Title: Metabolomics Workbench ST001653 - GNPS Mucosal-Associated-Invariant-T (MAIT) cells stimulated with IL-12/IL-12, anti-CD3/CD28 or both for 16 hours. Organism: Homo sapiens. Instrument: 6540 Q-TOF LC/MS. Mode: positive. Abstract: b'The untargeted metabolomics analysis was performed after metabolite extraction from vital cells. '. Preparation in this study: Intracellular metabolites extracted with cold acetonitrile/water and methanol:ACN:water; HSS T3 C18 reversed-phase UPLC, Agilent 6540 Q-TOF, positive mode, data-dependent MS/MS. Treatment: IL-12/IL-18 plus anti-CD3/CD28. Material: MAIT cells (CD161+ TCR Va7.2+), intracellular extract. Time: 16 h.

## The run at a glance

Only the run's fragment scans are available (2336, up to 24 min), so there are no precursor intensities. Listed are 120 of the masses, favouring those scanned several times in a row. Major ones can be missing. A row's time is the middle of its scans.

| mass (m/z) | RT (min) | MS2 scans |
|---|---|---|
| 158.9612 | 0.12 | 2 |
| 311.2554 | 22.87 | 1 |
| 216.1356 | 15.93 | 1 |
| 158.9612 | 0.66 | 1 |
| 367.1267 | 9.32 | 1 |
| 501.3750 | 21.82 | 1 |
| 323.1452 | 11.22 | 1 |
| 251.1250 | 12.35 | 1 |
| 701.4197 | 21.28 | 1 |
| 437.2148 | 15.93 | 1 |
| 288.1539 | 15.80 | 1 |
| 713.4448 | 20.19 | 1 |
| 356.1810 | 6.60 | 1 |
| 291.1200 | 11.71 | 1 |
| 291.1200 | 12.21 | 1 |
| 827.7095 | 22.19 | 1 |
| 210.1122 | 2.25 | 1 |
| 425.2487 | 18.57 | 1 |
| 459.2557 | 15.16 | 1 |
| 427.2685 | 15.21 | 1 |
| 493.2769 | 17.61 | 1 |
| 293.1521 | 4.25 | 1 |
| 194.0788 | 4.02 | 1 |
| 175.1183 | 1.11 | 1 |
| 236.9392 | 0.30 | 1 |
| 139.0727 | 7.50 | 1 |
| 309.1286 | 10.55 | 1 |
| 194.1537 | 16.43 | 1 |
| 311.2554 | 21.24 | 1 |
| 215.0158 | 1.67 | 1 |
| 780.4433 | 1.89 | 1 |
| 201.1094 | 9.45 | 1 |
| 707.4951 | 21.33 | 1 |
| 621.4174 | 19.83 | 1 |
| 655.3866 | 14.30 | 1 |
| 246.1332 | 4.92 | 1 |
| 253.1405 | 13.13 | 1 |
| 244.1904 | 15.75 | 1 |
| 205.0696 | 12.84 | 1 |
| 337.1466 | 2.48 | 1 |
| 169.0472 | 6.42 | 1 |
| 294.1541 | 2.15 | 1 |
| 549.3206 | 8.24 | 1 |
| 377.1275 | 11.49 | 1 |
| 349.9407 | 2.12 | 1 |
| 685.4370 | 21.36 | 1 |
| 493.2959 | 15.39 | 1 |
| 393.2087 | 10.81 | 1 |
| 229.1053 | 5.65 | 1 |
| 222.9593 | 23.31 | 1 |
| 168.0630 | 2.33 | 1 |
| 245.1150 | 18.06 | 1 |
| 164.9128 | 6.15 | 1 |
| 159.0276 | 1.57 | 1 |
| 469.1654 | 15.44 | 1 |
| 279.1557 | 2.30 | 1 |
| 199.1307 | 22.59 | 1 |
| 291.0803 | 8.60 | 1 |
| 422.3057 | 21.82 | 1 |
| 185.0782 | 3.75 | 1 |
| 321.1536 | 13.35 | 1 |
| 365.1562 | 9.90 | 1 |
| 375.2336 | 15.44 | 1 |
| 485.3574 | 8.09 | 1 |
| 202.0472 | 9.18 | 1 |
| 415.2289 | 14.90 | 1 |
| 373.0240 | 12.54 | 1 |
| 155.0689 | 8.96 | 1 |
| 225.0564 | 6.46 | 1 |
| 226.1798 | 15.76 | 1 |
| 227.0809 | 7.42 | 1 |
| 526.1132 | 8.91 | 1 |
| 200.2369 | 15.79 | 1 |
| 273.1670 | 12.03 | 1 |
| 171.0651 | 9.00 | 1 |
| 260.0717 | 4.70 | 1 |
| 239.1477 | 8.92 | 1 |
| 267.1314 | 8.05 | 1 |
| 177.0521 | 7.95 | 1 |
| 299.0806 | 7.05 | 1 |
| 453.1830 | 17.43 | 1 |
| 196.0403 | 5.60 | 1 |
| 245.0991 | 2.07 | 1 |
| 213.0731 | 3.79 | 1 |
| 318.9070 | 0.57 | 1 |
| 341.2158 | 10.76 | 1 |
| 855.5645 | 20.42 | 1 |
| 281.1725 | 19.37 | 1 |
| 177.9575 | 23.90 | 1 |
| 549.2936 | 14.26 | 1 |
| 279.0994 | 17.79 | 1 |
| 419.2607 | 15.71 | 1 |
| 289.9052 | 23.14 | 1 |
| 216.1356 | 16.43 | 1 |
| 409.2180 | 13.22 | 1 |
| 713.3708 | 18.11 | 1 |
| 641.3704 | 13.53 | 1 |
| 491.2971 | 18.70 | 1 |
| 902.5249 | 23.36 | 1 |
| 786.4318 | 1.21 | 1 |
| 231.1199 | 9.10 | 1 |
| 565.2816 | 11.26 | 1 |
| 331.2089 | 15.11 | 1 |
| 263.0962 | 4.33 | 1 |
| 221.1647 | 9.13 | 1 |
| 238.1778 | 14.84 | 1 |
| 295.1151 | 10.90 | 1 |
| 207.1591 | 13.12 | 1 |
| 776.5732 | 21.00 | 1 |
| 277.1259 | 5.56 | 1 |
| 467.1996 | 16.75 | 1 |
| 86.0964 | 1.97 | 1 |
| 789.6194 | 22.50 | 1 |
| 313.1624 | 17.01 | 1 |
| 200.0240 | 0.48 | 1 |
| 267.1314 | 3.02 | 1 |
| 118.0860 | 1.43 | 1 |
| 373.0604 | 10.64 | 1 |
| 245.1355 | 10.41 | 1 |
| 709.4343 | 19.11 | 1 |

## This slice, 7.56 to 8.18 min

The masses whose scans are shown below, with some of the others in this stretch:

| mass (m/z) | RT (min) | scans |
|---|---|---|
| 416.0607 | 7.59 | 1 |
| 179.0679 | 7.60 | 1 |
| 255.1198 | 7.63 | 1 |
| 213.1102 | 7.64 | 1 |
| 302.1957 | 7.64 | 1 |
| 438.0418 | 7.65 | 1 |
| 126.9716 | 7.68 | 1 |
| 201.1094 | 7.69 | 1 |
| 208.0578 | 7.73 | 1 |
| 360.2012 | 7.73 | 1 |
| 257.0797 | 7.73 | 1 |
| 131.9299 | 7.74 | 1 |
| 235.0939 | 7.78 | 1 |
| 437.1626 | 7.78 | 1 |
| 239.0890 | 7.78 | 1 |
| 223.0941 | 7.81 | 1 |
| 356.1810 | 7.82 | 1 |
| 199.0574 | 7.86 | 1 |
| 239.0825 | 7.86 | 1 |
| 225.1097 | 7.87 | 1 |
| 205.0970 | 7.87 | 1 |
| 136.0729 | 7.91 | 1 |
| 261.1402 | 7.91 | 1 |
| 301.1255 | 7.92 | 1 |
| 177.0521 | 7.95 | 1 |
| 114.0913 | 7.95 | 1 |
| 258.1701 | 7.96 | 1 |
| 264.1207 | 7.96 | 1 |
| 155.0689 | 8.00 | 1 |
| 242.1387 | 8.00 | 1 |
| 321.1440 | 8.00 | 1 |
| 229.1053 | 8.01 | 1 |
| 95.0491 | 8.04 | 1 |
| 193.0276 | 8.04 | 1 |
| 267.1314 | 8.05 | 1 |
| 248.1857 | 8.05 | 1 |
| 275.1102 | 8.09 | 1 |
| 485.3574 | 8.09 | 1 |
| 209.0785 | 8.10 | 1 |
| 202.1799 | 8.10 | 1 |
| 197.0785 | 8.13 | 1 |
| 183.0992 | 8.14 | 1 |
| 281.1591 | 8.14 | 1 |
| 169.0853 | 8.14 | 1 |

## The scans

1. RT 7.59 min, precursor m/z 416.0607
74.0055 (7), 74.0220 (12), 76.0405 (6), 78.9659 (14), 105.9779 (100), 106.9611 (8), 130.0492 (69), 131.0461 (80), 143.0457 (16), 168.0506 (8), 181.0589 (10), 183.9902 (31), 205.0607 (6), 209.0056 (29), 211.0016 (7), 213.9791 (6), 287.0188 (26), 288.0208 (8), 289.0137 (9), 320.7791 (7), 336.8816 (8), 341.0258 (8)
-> Losses from the precursor: C5H7NO3 to 287.0188. By mass alone: 130.0492 C5H8NO3+.

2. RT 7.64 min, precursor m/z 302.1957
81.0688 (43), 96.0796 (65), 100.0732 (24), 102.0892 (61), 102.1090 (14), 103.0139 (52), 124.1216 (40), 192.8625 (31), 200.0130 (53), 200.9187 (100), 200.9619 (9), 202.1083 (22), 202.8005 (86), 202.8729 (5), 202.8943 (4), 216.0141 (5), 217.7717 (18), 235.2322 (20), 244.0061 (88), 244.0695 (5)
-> Tentative composition C15H28NO5+. This scan alone may not settle the call. Some main peaks are unassigned, so the spectrum may be mixed.

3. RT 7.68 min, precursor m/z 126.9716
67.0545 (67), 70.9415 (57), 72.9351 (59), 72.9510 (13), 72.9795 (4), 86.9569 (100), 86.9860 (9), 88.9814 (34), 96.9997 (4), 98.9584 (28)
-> Likely inorganic or metal-containing ion.

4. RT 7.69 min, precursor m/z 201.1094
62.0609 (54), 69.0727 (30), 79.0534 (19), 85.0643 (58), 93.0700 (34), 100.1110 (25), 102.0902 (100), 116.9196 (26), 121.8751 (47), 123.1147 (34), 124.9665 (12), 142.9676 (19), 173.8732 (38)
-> By mass alone: 79.0534 C6H7+, 62.0609 C2H8NO+.

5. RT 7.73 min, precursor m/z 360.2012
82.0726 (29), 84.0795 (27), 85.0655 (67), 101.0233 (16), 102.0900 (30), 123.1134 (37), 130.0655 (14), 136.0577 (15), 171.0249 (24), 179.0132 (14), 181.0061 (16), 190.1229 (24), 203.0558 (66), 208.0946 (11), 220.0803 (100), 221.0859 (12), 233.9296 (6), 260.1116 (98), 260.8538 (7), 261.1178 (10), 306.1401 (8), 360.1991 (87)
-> By mass alone: 130.0655 C9H8N+, 101.0233 C4H5O3+, 85.0655 C5H9O+.

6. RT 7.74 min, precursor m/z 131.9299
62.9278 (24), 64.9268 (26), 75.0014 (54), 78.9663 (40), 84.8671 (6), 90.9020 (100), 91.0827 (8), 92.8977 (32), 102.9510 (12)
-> Likely inorganic or metal-containing ion.

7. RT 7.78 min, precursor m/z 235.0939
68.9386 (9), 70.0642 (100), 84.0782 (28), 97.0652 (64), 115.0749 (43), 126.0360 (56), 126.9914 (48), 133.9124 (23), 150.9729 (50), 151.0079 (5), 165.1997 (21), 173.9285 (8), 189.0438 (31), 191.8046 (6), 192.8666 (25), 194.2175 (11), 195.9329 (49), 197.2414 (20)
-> By mass alone: 97.0652 C6H9O+, 70.0642 C4H8N+. Often a marker: 70.0642 (proline immonium); isomers are possible.

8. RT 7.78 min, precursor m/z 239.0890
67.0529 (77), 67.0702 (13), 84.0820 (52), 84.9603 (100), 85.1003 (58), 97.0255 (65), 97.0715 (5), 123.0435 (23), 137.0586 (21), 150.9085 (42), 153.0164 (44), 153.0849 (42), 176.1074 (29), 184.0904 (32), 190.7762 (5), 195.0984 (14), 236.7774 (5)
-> Losses from the precursor: CO2 to 195.0984. By mass alone: 85.1003 C6H13+.

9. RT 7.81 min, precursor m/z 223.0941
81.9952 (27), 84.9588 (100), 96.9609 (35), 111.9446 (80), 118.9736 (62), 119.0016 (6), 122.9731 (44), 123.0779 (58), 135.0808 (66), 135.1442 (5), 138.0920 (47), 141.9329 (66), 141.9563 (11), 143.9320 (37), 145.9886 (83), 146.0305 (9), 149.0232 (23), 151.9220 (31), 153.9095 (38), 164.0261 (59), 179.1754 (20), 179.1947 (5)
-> Unassigned.

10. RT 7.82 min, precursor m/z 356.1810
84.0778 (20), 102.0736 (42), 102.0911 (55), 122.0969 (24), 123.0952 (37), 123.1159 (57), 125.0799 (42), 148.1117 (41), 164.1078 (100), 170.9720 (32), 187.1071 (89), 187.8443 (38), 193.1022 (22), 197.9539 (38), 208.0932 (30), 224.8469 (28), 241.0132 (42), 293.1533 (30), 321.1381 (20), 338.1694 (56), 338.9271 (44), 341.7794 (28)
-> Tentative formulas, best first: C16H26N3O6+ 0.74. Top candidate: [M+H]+ of C16H25N3O6. Assuming C16H26N3O6+: fragment formulas: 187.1071 C8H15N2O3+, 164.1078 C10H14NO+, 123.1159 C9H15+. Losses from the precursor: H2O to 338.1694.

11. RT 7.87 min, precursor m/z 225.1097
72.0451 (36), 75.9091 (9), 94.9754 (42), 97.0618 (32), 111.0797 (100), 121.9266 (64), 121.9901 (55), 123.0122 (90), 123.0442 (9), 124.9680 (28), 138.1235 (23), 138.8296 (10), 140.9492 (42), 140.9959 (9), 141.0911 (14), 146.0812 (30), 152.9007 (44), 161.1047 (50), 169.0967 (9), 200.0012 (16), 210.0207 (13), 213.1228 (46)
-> By mass alone: 146.0812 C6H12NO3+, 141.0911 C8H13O2+, 72.0451 C3H6NO+.

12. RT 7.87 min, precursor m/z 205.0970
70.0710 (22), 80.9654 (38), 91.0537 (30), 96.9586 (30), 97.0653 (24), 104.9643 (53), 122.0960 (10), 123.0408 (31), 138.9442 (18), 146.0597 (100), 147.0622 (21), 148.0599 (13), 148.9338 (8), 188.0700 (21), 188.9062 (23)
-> Assigned ions: 188.0700 C11H10NO2+, 146.0597 C9H8NO+, 122.0960 C8H12N+, 97.0653 C6H9O+, 91.0537 C7H7+. Likely formula C11H12N2O2 ([M+H]+, ion C11H13N2O2+). Some main peaks are unassigned, so the spectrum may be mixed.

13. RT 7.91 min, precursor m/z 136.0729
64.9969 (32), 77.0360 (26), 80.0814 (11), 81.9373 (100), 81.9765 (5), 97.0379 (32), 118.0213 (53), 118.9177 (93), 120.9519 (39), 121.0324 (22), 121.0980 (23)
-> Composition C6H11NNaO+; not identified further. Another ion of the same compound would help confirm this. Some main peaks are unassigned, so the spectrum may be mixed.

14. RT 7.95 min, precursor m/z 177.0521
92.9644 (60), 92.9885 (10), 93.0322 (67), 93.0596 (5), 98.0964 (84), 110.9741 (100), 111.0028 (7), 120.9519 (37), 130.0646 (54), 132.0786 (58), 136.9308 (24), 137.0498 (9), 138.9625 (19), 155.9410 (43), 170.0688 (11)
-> Composition C8H10NaO3+; not identified further. Another ion of the same compound would help confirm this. Some main peaks are unassigned, so the spectrum may be mixed.

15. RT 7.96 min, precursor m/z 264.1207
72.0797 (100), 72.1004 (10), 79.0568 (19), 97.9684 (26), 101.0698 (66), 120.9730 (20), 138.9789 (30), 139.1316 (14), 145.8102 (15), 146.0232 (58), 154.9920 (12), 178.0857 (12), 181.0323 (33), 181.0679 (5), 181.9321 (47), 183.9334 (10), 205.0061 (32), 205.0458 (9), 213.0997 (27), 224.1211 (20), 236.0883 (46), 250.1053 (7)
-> Composition C12H19NNaO4+; not identified further. Another ion of the same compound would help confirm this. Some main peaks are unassigned, so the spectrum may be mixed.

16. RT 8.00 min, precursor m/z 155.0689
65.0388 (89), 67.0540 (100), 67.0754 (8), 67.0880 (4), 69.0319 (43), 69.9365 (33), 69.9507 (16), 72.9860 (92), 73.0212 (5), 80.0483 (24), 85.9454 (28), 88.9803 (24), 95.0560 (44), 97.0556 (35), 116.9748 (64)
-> By mass alone: 67.0540 C5H7+, 65.0388 C5H5+.

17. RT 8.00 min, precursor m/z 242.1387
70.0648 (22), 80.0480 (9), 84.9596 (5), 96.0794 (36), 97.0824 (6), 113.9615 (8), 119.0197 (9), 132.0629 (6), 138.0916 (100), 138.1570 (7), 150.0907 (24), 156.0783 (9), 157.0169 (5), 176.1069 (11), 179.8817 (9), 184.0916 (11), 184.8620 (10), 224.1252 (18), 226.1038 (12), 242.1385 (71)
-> Fragment formulas: 176.1069 C11H14NO+, 150.0907 C9H12NO+, 138.0916 C8H12NO+, 70.0648 C4H8N+. Likely formula C12H19NO4 ([M+H]+, ion C12H20NO4+).

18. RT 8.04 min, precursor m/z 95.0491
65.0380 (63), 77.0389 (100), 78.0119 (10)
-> Assigned ions: 77.0389 C6H5+, 65.0380 C5H5+. Likely formula C6H6O ([M+H]+, ion C6H7O+).
Candidates for C6H6O [M+H]+, with the chance of each: 43% Phenol, Oc1ccccc1 | 9% Oxepine, C1=CC=COC=C1 | 48% not listed

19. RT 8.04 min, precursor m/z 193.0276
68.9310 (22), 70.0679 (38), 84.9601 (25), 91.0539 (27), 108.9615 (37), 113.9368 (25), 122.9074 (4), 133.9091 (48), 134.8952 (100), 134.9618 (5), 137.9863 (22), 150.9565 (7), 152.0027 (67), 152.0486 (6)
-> Likely inorganic or metal-containing ion.

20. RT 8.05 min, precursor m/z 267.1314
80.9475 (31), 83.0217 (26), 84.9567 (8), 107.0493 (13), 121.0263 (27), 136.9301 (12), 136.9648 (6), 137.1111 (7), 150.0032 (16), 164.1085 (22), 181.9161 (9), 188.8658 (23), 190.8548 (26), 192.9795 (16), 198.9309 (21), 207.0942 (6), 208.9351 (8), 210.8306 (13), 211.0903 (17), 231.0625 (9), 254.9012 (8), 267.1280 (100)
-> No confident match or formula.

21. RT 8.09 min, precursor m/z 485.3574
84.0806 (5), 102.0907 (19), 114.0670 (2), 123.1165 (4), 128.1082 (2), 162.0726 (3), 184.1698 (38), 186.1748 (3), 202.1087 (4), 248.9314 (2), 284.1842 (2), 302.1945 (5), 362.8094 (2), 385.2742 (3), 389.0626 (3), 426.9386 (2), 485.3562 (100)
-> Assigned ions: 385.2742 C25H37O3+, 302.1945 C15H28NO5+, 184.1698 C11H22NO+, 123.1165 C9H15+, 102.0907 C5H12NO+, 84.0806 C5H10N+. Likely formula C26H48N2O6 ([M+H]+, ion C26H49N2O6+).
Candidates for C26H48N2O6 [M+H]+, with the chance of each: 49% CC1(C)CC(OC(=O)CCC(=O)OC2CC(C)(C)N(CCO)C(C)(C)C2)CC(C)(C)N1CCO | 5% CCON1C(C)(C)CC(OC(=O)CCC(=O)OC2CC(C)(C)N(OCC)C(C)(C)C2)CC1(C)C | 46% not listed

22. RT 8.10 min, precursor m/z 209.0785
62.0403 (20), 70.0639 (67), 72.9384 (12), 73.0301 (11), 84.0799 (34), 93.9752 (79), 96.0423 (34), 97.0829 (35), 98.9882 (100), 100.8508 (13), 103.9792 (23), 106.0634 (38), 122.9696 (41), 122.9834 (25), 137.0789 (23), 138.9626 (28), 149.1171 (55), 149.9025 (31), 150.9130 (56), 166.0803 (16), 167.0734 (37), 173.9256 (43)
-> Unassigned.

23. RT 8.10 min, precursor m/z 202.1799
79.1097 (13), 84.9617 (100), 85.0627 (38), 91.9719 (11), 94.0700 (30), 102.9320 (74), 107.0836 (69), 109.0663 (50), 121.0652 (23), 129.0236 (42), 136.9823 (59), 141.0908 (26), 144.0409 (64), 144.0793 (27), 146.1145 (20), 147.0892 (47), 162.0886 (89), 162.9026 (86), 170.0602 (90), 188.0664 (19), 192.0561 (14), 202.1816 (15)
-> Tentative composition C11H24NO2+. Some main peaks are unassigned, so the spectrum may be mixed.

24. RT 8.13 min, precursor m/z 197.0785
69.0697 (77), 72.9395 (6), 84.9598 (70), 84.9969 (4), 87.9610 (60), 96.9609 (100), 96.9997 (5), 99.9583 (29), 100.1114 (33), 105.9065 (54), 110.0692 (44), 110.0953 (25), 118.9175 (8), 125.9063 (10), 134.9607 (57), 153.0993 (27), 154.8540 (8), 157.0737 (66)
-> By mass alone: 69.0697 C5H9+.

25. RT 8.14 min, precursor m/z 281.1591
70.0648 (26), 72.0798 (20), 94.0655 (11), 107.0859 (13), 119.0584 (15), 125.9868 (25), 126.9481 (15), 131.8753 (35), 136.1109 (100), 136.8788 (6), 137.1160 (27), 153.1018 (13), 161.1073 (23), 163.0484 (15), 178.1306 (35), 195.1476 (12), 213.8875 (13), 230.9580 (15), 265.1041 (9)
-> By mass alone: 161.1073 C10H13N2+, 107.0859 C8H11+, 94.0655 C6H8N+, 72.0798 C4H10N+, 70.0648 C4H8N+. Often a marker: 70.0648 (proline immonium); isomers are possible.

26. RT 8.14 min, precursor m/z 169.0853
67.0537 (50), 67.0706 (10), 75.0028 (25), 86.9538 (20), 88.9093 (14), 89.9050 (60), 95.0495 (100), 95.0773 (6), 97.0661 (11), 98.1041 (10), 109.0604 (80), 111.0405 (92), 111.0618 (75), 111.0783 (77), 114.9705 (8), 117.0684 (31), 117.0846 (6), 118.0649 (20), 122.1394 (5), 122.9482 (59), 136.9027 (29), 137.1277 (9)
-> Fragment formulas: 95.0495 C6H7O+, 67.0537 C5H7+. Likely formula C9H12O3 ([M+H]+, ion C9H13O3+). Some main peaks are unassigned, so the spectrum may be mixed.

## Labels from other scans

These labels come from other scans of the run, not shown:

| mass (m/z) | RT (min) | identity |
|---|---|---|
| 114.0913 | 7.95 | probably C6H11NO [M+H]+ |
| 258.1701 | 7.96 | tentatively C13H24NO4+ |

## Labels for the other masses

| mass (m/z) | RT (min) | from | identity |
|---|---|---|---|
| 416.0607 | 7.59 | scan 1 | unlabelled |
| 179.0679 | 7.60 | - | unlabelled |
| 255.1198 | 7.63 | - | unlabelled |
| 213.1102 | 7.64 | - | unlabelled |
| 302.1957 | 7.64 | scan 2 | tentatively C15H28NO5+ (the spectrum may be mixed) |
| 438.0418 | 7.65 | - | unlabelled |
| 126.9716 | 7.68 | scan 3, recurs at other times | probably an inorganic or metal-containing ion (perhaps background, or a peak's tail) |
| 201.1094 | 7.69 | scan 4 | unlabelled |
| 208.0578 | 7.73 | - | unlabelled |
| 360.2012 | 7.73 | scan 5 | unlabelled |
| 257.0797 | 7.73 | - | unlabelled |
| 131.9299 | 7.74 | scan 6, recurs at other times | probably an inorganic or metal-containing ion (perhaps background, or a peak's tail) |
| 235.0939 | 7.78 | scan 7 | unlabelled |
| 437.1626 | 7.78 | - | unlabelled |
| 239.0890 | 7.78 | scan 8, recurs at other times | unlabelled (perhaps background, or a peak's tail) |
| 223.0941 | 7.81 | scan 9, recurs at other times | unlabelled (perhaps background, or a peak's tail) |
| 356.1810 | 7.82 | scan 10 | unlabelled |
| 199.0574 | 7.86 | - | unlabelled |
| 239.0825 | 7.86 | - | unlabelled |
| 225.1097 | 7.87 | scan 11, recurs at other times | unlabelled (perhaps background, or a peak's tail) |
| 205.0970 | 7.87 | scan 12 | probably C11H12N2O2 [M+H]+ (the spectrum may be mixed) |
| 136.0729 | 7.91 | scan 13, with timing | probably [M+Na]+ of the molecule that gives 114.0913 (C6H11NO) |
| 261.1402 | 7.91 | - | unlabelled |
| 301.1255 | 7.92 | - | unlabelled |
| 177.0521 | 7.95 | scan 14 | probably C8H10NaO3+ (the spectrum may be mixed) |
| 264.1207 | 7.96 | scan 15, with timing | probably [M+Na]+ of the molecule that gives 242.1387 (C12H19NO4) |
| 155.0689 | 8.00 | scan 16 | unlabelled |
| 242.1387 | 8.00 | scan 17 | probably C12H19NO4 [M+H]+ |
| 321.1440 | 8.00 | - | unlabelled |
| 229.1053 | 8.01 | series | likely a PEG-type polymer or detergent, in a series with steps of C2H4O |
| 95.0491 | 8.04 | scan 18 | probably C6H6O [M+H]+ |
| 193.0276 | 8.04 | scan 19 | probably an inorganic or metal-containing ion |
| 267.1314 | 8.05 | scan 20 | unlabelled |
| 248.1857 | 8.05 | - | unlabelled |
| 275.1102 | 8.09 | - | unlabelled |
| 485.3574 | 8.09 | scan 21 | probably C26H48N2O6 [M+H]+ |
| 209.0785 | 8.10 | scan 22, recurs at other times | unlabelled (perhaps background, or a peak's tail) |
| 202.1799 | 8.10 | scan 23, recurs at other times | tentatively C11H24NO2+ (the spectrum may be mixed) (perhaps background, or a peak's tail) |
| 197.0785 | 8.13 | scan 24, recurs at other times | unlabelled (perhaps background, or a peak's tail) |
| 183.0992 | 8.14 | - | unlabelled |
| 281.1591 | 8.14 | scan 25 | unlabelled |
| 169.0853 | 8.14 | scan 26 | probably C9H12O3 [M+H]+ (the spectrum may be mixed) |

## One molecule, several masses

- At 7.95 min, 2 masses probably come from one molecule, C6H11NO: 114.0913 [M+H]+ and 136.0729 [M+Na]+.
- At 8.00 min, 2 masses probably come from one molecule, C12H19NO4: 242.1387 [M+H]+ and 264.1207 [M+Na]+.